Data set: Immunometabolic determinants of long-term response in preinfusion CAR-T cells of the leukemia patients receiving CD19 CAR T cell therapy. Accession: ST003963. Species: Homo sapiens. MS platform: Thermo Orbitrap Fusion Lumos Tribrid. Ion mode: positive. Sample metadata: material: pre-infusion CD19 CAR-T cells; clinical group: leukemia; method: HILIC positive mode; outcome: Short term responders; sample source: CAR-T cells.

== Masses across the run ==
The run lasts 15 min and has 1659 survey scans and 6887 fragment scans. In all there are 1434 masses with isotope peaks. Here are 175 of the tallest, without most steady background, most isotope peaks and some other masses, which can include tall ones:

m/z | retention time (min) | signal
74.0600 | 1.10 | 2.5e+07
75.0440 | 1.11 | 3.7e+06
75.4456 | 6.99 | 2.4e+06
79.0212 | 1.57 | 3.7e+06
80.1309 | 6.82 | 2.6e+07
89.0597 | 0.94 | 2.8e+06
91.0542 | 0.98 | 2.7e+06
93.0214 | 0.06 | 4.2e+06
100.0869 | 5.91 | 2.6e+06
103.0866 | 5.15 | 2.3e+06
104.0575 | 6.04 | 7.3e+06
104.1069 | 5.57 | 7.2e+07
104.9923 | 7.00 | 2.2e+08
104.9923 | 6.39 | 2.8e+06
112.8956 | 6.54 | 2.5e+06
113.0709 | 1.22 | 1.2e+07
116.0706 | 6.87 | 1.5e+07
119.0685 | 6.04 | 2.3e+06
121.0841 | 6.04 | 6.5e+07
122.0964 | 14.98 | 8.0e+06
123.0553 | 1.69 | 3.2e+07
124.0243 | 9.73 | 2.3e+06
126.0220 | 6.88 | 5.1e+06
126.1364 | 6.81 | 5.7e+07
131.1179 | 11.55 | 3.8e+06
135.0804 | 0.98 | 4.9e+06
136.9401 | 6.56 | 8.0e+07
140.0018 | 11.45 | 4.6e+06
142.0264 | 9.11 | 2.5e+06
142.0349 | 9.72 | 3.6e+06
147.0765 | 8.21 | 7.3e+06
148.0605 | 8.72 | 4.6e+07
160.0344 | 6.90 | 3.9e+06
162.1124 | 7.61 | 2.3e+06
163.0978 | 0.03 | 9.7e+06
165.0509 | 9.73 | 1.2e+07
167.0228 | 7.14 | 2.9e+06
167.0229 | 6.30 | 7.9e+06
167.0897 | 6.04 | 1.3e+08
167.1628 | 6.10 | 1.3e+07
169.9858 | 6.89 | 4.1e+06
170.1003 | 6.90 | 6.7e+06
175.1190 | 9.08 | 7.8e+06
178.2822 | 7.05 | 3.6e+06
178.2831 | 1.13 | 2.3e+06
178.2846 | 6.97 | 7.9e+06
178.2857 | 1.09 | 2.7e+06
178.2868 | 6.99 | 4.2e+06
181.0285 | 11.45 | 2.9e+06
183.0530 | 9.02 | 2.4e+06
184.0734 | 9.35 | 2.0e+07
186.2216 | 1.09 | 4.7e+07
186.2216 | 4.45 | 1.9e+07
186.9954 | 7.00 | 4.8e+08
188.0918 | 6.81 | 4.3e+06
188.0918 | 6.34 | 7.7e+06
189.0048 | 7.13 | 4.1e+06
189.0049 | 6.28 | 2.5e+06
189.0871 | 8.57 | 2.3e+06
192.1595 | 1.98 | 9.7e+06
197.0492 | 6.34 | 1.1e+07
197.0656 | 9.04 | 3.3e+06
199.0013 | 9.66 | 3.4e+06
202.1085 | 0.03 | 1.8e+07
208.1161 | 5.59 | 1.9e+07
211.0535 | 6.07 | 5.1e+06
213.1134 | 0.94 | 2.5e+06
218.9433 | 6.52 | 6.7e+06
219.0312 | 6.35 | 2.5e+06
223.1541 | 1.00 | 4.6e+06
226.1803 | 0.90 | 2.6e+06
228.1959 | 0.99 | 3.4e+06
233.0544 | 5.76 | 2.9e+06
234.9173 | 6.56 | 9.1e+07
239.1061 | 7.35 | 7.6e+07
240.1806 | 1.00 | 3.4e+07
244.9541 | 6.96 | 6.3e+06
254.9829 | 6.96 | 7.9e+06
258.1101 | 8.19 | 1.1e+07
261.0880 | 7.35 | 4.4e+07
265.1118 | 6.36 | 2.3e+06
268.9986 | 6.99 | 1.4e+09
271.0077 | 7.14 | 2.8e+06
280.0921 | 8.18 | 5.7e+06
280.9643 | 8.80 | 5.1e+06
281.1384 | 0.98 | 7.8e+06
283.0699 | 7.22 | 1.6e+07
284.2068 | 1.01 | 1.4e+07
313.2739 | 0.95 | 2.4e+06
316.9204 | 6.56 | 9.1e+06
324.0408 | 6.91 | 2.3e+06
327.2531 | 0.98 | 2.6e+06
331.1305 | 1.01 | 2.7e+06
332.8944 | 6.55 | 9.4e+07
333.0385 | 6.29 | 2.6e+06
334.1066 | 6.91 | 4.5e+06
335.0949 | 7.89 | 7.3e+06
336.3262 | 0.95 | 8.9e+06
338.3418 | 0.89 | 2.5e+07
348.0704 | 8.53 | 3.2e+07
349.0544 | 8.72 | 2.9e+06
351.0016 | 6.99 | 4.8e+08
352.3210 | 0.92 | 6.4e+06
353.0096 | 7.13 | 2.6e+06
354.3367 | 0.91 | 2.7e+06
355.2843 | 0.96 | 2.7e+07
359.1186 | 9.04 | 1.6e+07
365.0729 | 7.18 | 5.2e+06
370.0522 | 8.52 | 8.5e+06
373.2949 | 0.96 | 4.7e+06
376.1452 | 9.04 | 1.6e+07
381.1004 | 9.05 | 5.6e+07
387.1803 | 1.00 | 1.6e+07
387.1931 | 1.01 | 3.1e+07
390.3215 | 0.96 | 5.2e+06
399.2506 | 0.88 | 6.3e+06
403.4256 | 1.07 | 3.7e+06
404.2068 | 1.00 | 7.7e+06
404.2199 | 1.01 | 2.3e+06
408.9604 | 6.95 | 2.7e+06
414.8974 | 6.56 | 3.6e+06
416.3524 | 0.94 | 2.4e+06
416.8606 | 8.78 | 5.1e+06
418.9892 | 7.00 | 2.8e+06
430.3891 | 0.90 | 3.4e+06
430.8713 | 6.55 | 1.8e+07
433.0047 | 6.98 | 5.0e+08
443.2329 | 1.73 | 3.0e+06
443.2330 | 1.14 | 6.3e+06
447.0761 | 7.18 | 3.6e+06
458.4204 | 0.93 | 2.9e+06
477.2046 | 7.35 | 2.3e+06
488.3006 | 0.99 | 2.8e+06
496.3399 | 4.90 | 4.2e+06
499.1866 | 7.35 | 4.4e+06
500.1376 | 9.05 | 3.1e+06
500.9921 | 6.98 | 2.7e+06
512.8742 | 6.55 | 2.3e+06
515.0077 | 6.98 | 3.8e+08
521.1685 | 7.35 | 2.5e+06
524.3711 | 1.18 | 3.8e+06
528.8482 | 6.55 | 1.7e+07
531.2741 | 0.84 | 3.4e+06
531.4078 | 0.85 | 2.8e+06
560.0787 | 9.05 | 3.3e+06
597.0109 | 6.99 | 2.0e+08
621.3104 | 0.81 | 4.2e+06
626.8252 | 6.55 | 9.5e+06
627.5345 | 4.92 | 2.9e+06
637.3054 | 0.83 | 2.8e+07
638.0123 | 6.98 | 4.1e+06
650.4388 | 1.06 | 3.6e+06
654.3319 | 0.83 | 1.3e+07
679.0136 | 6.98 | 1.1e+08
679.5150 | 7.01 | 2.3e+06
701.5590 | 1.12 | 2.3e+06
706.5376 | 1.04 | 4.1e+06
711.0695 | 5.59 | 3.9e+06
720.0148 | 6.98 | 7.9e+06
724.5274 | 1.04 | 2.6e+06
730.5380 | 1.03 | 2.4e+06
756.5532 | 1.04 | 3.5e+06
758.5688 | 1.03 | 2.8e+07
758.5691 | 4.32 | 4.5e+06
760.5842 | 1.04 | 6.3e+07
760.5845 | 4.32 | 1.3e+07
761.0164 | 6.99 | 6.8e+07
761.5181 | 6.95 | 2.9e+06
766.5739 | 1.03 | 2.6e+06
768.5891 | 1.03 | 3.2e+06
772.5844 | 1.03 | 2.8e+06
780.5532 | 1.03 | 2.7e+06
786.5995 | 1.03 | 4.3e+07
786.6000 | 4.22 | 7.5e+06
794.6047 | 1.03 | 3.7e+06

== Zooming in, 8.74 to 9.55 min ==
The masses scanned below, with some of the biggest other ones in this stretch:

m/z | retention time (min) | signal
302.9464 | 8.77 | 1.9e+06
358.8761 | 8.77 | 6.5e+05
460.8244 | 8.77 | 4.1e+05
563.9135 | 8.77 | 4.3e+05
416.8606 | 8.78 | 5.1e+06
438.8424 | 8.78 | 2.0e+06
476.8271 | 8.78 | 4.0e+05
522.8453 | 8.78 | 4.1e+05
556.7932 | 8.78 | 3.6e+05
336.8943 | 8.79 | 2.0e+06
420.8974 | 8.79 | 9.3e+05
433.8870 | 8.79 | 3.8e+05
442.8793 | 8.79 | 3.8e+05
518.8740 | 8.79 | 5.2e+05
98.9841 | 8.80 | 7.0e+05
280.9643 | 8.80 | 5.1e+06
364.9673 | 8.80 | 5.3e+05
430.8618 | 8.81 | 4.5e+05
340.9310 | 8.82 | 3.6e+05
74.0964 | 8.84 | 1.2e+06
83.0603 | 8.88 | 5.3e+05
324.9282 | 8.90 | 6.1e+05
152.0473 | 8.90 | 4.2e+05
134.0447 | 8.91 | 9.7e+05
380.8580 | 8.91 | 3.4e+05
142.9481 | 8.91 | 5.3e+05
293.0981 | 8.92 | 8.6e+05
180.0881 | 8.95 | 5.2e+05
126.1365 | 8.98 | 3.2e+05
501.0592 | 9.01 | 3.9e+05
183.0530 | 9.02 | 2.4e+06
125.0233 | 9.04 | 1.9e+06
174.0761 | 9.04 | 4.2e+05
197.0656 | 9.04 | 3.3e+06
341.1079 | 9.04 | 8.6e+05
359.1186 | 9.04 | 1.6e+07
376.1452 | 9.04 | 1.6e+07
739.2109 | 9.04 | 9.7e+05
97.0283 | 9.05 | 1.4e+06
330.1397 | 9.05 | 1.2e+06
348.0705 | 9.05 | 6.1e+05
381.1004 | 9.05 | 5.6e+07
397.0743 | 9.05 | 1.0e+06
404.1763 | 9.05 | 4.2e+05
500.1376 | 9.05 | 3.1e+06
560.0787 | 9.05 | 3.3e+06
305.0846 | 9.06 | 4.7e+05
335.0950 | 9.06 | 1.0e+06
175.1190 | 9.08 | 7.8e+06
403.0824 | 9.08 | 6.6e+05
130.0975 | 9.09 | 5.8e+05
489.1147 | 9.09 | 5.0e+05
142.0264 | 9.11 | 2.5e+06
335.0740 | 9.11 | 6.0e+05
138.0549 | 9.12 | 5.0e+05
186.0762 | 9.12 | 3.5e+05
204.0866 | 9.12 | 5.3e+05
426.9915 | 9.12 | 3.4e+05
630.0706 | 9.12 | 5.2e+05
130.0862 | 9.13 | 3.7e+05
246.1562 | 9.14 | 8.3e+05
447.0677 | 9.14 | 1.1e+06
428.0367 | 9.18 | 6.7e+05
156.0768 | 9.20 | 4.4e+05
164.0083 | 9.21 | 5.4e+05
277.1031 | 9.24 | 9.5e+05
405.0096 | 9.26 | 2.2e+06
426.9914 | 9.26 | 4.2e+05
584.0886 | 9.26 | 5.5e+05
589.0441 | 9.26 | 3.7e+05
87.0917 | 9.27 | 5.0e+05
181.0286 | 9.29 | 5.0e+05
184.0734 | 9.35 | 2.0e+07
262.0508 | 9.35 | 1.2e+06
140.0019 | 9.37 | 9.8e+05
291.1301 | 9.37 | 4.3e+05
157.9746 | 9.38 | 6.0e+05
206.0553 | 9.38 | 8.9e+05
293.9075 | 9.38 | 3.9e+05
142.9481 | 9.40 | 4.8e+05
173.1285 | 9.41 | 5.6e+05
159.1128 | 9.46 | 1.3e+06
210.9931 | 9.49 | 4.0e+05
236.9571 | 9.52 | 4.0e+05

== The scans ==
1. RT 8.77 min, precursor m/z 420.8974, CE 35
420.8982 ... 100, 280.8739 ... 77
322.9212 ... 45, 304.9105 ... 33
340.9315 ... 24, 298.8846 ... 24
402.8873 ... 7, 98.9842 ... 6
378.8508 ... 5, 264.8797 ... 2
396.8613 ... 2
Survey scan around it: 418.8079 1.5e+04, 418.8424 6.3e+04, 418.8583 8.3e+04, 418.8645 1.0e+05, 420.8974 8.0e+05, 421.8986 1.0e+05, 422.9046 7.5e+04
Likely inorganic or metal-containing ion. Confidence 0.80.

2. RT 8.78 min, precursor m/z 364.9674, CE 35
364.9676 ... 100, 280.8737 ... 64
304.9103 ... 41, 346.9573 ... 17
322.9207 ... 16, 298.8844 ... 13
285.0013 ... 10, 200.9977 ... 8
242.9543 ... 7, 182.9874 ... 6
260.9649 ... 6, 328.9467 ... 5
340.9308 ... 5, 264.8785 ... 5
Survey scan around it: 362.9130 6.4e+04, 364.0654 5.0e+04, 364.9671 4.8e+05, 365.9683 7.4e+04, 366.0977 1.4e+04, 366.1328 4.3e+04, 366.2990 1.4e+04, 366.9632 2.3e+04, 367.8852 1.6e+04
Likely inorganic or metal-containing ion. Confidence 0.80.

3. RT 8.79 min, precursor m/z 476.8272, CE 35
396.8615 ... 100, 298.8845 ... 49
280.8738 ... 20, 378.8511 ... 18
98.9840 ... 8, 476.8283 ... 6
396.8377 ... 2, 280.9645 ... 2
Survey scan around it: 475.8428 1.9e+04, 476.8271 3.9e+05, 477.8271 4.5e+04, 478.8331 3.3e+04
Likely inorganic or metal-containing ion. Confidence 0.80.

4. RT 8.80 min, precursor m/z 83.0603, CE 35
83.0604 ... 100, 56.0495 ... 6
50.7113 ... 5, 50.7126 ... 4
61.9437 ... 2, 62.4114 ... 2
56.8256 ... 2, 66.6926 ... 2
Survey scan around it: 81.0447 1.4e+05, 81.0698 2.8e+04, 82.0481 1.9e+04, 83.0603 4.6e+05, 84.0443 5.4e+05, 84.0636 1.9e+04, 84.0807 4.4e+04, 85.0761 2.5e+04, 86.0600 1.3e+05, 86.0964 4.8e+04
Neutral losses: HCN to 56.0495. The ion is C4H7N2+. A better scan would help confirm this.

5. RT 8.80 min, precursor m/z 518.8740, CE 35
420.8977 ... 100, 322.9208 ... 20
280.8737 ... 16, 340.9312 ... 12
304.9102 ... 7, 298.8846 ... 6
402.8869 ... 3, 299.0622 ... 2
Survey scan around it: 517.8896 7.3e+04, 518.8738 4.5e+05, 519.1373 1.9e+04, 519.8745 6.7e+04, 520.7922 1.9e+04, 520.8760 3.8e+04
Likely inorganic or metal-containing ion. Confidence 0.80.

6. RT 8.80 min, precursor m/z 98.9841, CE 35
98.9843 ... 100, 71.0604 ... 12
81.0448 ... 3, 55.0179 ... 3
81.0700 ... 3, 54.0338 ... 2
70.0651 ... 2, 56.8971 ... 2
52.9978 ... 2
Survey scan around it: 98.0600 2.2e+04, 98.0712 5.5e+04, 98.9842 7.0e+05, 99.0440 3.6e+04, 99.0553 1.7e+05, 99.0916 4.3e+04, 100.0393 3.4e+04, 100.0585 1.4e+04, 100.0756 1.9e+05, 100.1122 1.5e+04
No formula scored well. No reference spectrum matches.

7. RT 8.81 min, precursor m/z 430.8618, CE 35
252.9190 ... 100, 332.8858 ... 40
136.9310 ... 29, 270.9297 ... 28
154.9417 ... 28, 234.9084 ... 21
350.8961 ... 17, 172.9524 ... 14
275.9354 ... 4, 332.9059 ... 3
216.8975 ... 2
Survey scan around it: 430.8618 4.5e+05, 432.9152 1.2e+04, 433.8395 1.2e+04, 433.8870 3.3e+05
Likely inorganic or metal-containing ion. Confidence 0.80.

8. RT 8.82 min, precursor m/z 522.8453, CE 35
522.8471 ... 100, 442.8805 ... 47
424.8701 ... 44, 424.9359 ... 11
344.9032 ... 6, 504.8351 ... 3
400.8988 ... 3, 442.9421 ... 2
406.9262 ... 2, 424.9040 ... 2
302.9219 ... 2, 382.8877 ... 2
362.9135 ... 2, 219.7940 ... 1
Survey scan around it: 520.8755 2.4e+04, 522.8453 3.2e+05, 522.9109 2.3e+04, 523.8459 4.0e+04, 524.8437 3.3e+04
Likely inorganic or metal-containing ion. Confidence 0.65.

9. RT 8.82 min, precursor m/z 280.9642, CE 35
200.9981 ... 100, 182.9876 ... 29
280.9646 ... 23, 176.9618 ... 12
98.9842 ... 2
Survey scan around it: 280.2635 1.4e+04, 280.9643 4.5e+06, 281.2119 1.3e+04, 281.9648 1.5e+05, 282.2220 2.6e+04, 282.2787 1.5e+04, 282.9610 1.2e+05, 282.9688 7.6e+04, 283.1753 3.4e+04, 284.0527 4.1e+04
Neutral losses: HPO3 to 200.9981, H3PO4 to 182.9876. Tentative formulas, best first: C4H11O8P2S+, score 0.44. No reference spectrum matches.

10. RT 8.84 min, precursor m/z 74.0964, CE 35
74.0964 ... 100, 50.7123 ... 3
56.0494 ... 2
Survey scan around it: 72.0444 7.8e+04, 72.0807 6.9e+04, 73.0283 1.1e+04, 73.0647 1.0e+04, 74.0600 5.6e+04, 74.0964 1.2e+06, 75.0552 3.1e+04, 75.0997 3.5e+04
The ion is C4H12N+. A better scan would help confirm this.

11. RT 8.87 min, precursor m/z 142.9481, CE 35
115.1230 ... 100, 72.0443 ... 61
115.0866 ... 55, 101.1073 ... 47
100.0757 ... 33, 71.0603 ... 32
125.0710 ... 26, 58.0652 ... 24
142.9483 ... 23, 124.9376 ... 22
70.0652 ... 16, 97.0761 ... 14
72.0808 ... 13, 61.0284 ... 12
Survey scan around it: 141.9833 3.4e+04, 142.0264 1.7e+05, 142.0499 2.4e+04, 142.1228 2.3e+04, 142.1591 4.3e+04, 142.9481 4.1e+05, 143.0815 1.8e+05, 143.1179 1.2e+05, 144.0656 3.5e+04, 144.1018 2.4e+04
Neutral losses: H2O to 124.9376. No formula scored well. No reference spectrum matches.

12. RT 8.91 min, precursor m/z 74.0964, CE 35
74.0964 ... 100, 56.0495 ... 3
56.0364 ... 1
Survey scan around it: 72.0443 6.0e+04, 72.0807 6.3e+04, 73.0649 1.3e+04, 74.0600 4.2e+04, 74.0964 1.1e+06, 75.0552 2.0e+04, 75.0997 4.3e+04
The ion is C4H12N+. A better scan would help confirm this.

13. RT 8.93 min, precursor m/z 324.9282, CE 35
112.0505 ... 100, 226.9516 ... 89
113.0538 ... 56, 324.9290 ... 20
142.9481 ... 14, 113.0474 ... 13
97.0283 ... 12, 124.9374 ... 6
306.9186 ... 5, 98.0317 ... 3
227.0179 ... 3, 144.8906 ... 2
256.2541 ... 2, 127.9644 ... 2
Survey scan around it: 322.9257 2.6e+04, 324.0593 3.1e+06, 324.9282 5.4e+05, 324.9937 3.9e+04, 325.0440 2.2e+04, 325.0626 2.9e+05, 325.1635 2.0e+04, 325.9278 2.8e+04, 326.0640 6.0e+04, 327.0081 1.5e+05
Likely inorganic or metal-containing ion. A better scan would help confirm this. Confidence 0.78.

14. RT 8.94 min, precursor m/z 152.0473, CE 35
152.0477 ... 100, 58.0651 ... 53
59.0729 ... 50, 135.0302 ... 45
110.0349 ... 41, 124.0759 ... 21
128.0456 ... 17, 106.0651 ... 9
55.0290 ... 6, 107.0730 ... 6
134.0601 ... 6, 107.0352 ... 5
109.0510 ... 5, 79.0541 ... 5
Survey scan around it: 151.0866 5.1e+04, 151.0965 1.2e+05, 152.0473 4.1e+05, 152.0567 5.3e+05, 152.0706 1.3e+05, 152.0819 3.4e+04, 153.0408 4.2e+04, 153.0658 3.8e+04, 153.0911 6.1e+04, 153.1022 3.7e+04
Fragments with one fitting formula: 110.0349 C4H4N3O+, 79.0541 C6H7+, 58.0651 C3H8N+, 55.0290 C2H3N2+. No formula scored well. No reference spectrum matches. The spectrum may be mixed.

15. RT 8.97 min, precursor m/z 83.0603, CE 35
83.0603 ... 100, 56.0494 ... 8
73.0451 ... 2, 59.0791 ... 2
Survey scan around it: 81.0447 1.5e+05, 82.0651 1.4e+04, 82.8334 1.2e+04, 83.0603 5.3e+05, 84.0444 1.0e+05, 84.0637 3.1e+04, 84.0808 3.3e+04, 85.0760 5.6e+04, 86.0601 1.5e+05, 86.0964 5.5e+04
Neutral losses: HCN to 56.0494. C4H7N2+; most likely C4H6N2 as [M+H]+. No structure assigned. Confidence 0.84.
Candidates for C4H6N2 [M+H]+, with the chance of each:
- Fomepizole, Cc1cn[nH]c1 (0.41)
- 1-Methylimidazole, Cn1ccnc1 (0.14)
- 4-methylimidazole, Cc1cnc[nH]1 (0.05)
- other (0.40)

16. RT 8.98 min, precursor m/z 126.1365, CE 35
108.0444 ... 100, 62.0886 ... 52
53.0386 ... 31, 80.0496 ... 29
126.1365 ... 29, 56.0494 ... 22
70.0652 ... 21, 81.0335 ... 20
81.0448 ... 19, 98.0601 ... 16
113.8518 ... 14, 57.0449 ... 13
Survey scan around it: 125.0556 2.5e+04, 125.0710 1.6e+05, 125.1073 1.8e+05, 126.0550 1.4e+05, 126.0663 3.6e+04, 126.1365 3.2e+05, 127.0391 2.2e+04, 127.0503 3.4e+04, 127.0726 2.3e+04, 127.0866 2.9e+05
No formula scored well. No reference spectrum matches.

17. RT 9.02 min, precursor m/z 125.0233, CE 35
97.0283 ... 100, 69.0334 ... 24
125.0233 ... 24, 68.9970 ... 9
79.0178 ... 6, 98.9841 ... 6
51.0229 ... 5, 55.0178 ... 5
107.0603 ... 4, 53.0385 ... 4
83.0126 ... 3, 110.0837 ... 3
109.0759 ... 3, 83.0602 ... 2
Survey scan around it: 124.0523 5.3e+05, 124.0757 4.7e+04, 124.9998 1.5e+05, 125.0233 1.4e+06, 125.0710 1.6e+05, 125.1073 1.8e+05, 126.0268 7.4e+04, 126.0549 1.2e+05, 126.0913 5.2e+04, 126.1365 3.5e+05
The ion is C6H5O3+. Possibly formed in the source. Confidence 1.00.

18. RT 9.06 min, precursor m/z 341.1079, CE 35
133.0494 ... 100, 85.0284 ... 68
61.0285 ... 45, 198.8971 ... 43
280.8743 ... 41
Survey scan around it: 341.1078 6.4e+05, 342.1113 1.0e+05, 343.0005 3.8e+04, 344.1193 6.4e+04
Peaks explained: 133.0494 C5H9O4+, 85.0284 C4H5O2+, 61.0285 C2H5O2+. The ion is C12H21O11+. Confidence 0.97.
Candidates for C12H22O12 [M+H-H2O]+, with the chance of each:
- melibionic acid, O=C(O)C(O)C(O)C(O)C(O)COC1OC(CO)C(O)C(O)C1O (0.10)
- other (0.90)

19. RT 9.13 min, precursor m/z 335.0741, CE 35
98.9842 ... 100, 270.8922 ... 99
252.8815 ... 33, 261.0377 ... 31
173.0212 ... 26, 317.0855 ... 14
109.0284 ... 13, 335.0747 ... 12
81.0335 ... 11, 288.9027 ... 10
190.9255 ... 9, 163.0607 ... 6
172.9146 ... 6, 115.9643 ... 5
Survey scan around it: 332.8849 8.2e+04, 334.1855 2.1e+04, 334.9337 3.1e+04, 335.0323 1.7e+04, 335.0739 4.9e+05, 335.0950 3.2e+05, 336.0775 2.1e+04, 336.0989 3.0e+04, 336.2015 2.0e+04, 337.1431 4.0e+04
Peaks explained: 261.0377 C6H14O9P+, 173.0212 C3H10O6P+, 109.0284 C6H5O2+, 98.9842 H4O4P+. C9H20O11P+; most likely C9H19O11P as [M+H]+. No structure assigned. Confidence 0.92.
Candidates for C9H19O11P [M+H]+, with the chance of each:
- Glycerylphosphoinositol, O=P(O)(OCC(O)CO)OC1C(O)C(O)C(O)C(O)C1O (0.21)
- O=P(O)(OC(CO)CO)OC1C(O)C(O)C(O)C(O)C1O (in silico) (0.03)
- other (0.76)

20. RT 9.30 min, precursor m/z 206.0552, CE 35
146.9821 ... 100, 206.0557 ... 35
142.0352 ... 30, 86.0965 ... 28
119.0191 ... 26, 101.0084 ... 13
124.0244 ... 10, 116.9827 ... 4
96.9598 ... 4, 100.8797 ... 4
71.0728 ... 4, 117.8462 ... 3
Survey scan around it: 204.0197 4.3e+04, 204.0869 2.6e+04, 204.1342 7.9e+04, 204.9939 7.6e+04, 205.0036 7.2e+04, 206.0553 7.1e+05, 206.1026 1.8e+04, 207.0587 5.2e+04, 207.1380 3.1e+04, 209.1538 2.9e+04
Neutral losses: C3H9N to 146.9821. Fragment formulas: 146.9821 C2H5NaO4P+, 86.0965 C5H12N+. [M+Na]+ of C5H14NO4P, probably Phosphocholine, C[N+](C)(C)CCOP(=O)([O-])O. Confidence 0.82. Likely class: Organic phosphoric acids and derivatives.
Candidates for C5H14NO4P [M+Na]+, with the chance of each:
- Phosphocholine, C[N+](C)(C)CCOP(=O)([O-])O (0.82)
- other (0.18)

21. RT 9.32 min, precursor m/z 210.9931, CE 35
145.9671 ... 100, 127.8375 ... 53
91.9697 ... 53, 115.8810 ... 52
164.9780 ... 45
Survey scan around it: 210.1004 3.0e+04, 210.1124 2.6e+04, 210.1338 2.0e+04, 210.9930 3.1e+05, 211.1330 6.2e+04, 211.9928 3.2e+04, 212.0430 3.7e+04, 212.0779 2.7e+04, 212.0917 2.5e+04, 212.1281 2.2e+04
Likely inorganic or metal-containing ion. Confidence 0.65.

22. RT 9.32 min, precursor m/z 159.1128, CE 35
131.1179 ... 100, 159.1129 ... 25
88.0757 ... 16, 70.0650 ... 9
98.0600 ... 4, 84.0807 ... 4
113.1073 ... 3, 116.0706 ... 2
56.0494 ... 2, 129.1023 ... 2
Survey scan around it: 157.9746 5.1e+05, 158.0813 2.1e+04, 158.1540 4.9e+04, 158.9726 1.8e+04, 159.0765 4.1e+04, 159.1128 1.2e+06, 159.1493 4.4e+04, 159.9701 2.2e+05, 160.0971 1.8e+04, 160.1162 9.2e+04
Neutral losses: CO to 131.1179. [M+H]+ of C7H14N2O2, probably 4-(2-hydroxyethyl)piperazine-1-carbaldehyde, O=CN1CCN(CCO)CC1. Confidence 0.74. Likely class: Diazinanes.
Candidates for C7H14N2O2 [M+H]+, with the chance of each:
- 4-(2-hydroxyethyl)piperazine-1-carbaldehyde, O=CN1CCN(CCO)CC1 (0.74)
- 1-(2-hydroxyethyl)-3-methylpiperazin-2-one, CC1NCCN(CCO)C1=O (0.03)
- other (0.23)

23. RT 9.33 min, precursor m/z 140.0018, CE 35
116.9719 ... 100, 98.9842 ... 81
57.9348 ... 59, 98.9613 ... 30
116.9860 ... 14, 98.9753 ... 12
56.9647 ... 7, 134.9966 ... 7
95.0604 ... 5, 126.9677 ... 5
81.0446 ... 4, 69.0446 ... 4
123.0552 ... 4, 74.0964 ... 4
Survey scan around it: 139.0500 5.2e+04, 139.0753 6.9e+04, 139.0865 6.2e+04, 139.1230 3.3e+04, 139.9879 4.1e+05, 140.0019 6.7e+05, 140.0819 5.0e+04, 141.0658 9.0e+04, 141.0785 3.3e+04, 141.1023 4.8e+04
Likely inorganic or metal-containing ion. Confidence 0.80.

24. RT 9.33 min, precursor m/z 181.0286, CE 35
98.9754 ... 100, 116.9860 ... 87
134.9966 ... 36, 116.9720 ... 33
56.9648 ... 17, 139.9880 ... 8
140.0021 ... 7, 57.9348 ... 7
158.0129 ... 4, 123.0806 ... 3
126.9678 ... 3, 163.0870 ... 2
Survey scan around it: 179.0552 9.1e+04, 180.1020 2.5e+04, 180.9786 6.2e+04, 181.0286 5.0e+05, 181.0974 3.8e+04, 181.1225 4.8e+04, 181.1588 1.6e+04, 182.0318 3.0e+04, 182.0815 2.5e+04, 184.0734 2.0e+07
Likely inorganic or metal-containing ion. Confidence 0.80.

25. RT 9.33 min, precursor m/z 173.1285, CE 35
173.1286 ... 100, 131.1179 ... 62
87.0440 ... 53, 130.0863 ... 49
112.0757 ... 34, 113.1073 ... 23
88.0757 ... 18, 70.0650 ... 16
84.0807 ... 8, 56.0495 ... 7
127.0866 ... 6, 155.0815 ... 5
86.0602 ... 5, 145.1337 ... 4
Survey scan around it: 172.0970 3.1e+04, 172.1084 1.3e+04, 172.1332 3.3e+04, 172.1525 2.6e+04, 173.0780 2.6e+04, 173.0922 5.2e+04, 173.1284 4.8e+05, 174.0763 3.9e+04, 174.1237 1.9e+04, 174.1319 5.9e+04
Neutral losses: C2H2O to 131.1179, C2H4O2 to 113.1073. [M+H]+ of C8H16N2O2; a weak lead is 1-[4-(2-hydroxyethyl)piperazin-1-yl]ethanone, CC(=O)N1CCN(CCO)CC1 or something close to it. Confidence 0.51.
Candidates for C8H16N2O2 [M+H]+, with the chance of each:
- 1-[4-(2-hydroxyethyl)piperazin-1-yl]ethanone, CC(=O)N1CCN(CCO)CC1 (0.40)
- 2-piperazin-1-ylethyl acetate, CC(=O)OCCN1CCNCC1 (0.11)
- other (0.49)

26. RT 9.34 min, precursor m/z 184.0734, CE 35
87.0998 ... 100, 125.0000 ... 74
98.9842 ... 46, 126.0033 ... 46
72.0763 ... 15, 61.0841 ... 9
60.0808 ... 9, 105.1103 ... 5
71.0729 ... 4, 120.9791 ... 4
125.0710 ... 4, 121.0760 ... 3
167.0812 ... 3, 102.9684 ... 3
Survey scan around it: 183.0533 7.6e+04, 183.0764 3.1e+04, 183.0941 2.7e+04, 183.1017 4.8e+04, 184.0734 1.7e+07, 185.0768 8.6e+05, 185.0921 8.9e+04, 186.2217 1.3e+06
Comes out with scan 20, and together they fit one molecule, C5H14NO4P, as [M+Na]+ there and [M+H]+ here. That would make the ion C5H15NO4P+.

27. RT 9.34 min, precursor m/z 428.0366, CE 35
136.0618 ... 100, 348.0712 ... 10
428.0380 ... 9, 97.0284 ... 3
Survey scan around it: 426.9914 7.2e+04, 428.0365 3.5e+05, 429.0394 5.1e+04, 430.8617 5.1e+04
[M+H]+ of C10H15N5O10P2; best candidate, uncertain: Adenosine 5'-diphosphate, Nc1ncnc2c1ncn2C1OC(COP(=O)(O)OP(=O)(O)O)C(O)C1O. Confidence 0.61. Likely class: Purine nucleotides.
Candidates for C10H15N5O10P2 [M+H]+, with the chance of each:
- Adenosine 5'-diphosphate, Nc1ncnc2c1ncn2C1OC(COP(=O)(O)OP(=O)(O)O)C(O)C1O (0.61)
- Adenosine 3',5'-diphosphate, Nc1ncnc2c1ncn2C1OC(COP(=O)(O)O)C(OP(=O)(O)O)C1O (0.05)
- other (0.34)

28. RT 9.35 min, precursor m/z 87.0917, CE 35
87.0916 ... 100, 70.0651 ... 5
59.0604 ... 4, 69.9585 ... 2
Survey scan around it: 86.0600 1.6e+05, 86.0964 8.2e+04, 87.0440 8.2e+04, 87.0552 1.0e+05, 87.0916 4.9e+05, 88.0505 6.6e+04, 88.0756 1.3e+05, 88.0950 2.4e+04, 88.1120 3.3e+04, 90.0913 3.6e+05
Neutral losses: NH3 to 70.0651, C2H4 to 59.0604. Assigned product ions: 70.0651 C4H8N+, 59.0604 C2H7N2+. C4H11N2+; most likely C4H10N2 as [M+H]+. No structure assigned. Confidence 0.74.
Candidates for C4H10N2 [M+H]+, with the chance of each:
- Piperazine, C1CNCCN1 (0.39)
- butanimidamide, CCCC(=N)N (0.04)
- 2-methylazetidin-2-amine, CC1(N)CCN1 (0.03)
- other (0.54)

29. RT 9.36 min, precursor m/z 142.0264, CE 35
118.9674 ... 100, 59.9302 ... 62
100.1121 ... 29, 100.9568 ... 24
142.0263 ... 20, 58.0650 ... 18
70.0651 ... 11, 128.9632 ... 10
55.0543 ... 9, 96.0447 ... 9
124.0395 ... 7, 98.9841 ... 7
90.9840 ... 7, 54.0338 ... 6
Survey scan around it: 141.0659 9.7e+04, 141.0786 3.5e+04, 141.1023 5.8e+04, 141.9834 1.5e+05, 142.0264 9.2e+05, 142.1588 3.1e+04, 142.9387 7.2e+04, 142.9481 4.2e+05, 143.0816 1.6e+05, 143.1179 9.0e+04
Likely inorganic or metal-containing ion. Confidence 0.80.

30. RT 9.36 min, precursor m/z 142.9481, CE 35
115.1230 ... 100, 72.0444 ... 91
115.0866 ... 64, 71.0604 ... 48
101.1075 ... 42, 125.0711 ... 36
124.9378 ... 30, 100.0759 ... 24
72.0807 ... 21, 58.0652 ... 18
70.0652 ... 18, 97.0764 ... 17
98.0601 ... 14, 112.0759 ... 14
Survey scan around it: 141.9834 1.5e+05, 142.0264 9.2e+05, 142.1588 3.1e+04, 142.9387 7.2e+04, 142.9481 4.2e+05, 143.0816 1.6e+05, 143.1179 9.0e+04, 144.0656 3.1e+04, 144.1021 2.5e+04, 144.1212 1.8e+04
Neutral losses: H2O to 124.9378. No formula scored well. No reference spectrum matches.

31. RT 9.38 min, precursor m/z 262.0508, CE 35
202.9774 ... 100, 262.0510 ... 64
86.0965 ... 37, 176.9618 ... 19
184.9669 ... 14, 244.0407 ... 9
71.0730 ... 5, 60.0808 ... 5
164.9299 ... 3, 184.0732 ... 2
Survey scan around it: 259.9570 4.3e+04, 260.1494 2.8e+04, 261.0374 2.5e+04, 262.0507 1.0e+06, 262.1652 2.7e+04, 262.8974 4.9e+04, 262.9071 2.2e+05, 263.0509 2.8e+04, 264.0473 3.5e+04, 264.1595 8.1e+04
Neutral losses: C3H9N to 202.9774. Tentative formulas, best first: C10H14Cl2N3O+, score 0.41; C6H17NO6PS+, score 0.18; C11H13NNaO3S+, score 0.15. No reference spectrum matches.

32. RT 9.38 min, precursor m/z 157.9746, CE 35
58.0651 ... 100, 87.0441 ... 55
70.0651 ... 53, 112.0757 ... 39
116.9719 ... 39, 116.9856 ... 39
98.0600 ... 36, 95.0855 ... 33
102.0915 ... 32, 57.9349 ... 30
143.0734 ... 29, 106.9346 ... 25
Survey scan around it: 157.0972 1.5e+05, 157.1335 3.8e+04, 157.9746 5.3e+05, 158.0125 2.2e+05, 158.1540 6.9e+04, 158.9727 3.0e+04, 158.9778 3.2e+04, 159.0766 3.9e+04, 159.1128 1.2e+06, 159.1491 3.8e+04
No formula scored well. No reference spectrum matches.

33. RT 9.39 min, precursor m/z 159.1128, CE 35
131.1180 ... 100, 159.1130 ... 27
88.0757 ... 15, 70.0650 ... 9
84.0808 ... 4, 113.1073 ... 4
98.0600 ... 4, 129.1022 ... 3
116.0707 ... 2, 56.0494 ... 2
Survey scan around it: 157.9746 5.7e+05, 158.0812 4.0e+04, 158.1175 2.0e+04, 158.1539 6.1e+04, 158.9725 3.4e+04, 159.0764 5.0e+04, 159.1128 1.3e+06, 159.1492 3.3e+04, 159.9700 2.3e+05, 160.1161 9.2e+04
Neutral losses: CO to 131.1180. [M+H]+ of C7H14N2O2, probably 4-(2-hydroxyethyl)piperazine-1-carbaldehyde, O=CN1CCN(CCO)CC1. Confidence 0.74.
Candidates for C7H14N2O2 [M+H]+, with the chance of each:
- 4-(2-hydroxyethyl)piperazine-1-carbaldehyde, O=CN1CCN(CCO)CC1 (0.74)
- 1-(2-hydroxyethyl)-3-methylpiperazin-2-one, CC1NCCN(CCO)C1=O (0.03)
- other (0.23)

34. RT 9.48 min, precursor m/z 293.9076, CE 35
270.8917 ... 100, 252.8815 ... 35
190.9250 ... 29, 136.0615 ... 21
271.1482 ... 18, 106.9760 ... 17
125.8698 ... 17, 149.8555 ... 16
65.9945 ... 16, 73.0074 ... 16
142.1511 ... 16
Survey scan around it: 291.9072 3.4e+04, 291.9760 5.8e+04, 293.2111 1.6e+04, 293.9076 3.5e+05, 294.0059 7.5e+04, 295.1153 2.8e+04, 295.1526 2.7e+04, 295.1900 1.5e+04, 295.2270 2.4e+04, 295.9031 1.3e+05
Likely inorganic or metal-containing ion. Confidence 0.80.

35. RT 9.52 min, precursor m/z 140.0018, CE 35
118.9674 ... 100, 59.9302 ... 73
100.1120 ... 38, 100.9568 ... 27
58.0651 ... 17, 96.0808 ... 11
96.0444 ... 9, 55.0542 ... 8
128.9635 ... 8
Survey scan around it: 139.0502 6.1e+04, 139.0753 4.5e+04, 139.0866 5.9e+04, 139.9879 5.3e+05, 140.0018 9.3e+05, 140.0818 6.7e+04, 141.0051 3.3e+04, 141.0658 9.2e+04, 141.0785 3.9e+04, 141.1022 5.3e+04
Likely inorganic or metal-containing ion. A better scan would help confirm this. Confidence 0.78.

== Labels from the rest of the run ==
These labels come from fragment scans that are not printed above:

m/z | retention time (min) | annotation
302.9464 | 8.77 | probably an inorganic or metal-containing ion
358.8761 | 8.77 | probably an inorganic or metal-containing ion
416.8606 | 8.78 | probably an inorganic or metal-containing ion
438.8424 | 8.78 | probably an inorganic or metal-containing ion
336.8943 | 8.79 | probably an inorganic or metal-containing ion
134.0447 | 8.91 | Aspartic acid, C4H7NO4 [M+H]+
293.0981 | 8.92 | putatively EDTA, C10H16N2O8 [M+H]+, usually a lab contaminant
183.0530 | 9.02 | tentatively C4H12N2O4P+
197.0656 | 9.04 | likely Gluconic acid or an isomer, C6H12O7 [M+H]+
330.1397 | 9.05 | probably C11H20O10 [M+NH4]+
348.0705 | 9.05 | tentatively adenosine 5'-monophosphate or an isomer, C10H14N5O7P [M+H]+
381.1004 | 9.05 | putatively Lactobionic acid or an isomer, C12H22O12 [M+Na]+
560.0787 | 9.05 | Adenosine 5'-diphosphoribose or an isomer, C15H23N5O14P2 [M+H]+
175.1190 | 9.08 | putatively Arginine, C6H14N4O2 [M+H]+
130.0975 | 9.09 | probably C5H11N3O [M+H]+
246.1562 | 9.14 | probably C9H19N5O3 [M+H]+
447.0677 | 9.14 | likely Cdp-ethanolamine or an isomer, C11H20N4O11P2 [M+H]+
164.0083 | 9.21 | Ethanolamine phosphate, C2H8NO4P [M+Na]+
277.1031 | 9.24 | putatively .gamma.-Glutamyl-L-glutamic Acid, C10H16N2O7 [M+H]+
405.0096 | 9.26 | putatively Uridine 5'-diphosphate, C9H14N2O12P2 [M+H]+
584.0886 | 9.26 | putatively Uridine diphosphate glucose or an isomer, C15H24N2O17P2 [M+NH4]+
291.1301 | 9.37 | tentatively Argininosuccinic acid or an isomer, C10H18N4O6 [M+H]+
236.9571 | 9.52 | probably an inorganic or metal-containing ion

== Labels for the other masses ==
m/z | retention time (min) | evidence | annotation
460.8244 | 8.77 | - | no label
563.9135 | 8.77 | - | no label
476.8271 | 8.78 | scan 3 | probably an inorganic or metal-containing ion
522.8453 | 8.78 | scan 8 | probably an inorganic or metal-containing ion
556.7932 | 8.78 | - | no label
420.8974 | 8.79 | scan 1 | probably an inorganic or metal-containing ion
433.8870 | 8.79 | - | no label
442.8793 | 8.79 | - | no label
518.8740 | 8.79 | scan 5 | probably an inorganic or metal-containing ion
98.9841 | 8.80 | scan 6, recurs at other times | no label (perhaps background, or a peak's tail)
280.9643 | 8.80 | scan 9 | no label
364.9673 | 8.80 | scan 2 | probably an inorganic or metal-containing ion
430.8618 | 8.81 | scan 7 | probably an inorganic or metal-containing ion
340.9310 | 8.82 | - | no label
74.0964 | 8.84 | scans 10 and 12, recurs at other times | probably C4H12N+ (perhaps background, or a peak's tail)
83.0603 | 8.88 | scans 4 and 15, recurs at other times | probably C4H6N2 [M+H]+ (perhaps background, or a peak's tail)
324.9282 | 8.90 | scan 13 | probably an inorganic or metal-containing ion
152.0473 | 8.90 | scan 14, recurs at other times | no label (perhaps background, or a peak's tail)
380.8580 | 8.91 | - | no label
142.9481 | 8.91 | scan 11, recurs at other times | no label (perhaps background, or a peak's tail)
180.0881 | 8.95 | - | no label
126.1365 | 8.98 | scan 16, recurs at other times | no label (perhaps background, or a peak's tail)
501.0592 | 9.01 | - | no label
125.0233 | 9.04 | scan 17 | C6H5O3+
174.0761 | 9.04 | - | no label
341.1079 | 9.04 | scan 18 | C12H21O11+
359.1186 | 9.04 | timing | probably [M+H]+ of the molecule that gives 381.1004 (putatively Lactobionic acid or an isomer)
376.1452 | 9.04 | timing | probably [M+NH4]+ of the molecule that gives 381.1004 (putatively Lactobionic acid or an isomer)
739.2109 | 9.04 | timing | probably [2M+Na]+ of the molecule that gives 381.1004 (putatively Lactobionic acid or an isomer)
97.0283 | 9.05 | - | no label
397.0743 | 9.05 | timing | probably [M+K]+ of the molecule that gives 381.1004 (putatively Lactobionic acid or an isomer)
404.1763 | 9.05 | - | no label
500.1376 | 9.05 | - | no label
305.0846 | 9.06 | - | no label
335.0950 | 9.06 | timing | probably [M+Na]+ of the molecule that gives 330.1397 (C11H20O10)
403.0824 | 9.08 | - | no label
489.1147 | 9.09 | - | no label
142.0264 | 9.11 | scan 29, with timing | probably [M+H]+ of the molecule that gives 164.0083 (Ethanolamine phosphate)
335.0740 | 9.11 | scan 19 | probably C9H19O11P [M+H]+
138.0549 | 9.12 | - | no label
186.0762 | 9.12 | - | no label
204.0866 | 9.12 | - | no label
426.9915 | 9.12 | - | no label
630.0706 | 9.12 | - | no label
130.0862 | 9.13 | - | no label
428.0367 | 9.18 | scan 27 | tentatively Adenosine 5'-diphosphate, C10H15N5O10P2 [M+H]+
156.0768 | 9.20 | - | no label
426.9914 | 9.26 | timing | probably [M+Na]+ of the molecule that gives 405.0096 (putatively Uridine 5'-diphosphate)
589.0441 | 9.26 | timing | probably [M+Na]+ of the molecule that gives 584.0886 (putatively Uridine diphosphate glucose or an isomer)
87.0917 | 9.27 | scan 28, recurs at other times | probably C4H10N2 [M+H]+ (perhaps background, or a peak's tail)
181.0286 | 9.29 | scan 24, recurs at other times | probably an inorganic or metal-containing ion (perhaps background, or a peak's tail)
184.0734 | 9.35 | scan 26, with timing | probably [M+H]+ of the molecule that gives 206.0553 (likely Phosphocholine)
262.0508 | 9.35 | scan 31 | no label
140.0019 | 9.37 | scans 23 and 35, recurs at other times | probably an inorganic or metal-containing ion (perhaps background, or a peak's tail)
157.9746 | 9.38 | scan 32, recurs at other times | no label (perhaps background, or a peak's tail)
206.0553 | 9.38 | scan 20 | likely Phosphocholine, C5H14NO4P [M+Na]+
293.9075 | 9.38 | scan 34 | probably an inorganic or metal-containing ion
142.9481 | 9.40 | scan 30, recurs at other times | no label (perhaps background, or a peak's tail)
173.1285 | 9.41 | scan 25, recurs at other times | tentatively 1-[4-(2-hydroxyethyl)piperazin-1-yl]ethanone or an isomer, C8H16N2O2 [M+H]+ (perhaps background, or a peak's tail)
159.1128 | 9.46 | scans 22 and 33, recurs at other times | likely 4-(2-hydroxyethyl)piperazine-1-carbaldehyde, C7H14N2O2 [M+H]+, usually a lab contaminant (perhaps background, or a peak's tail)
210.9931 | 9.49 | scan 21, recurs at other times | probably an inorganic or metal-containing ion (perhaps background, or a peak's tail)

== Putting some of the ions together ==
- At 9.05 min, 5 masses probably come from one molecule, putatively Lactobionic acid or an isomer (C12H22O12): 381.1004 [M+Na]+, 359.1186 [M+H]+, 376.1452 [M+NH4]+, 397.0743 [M+K]+ and 739.2109 [2M+Na]+.
- At 9.05 min, 2 masses probably come from one molecule, C11H20O10: 330.1397 [M+NH4]+ and 335.0950 [M+Na]+.
- At 9.21 min, 2 masses probably come from one molecule, Ethanolamine phosphate (C2H8NO4P): 164.0083 [M+Na]+ and 142.0264 [M+H]+.
- At 9.26 min, 2 masses probably come from one molecule, putatively Uridine 5'-diphosphate (C9H14N2O12P2): 405.0096 [M+H]+ and 426.9914 [M+Na]+.
- At 9.26 min, 2 masses probably come from one molecule, putatively Uridine diphosphate glucose or an isomer (C15H24N2O17P2): 584.0886 [M+NH4]+ and 589.0441 [M+Na]+.
- At 9.38 min, 2 masses probably come from one molecule, likely Phosphocholine (C5H14NO4P): 206.0553 [M+Na]+ and 184.0734 [M+H]+.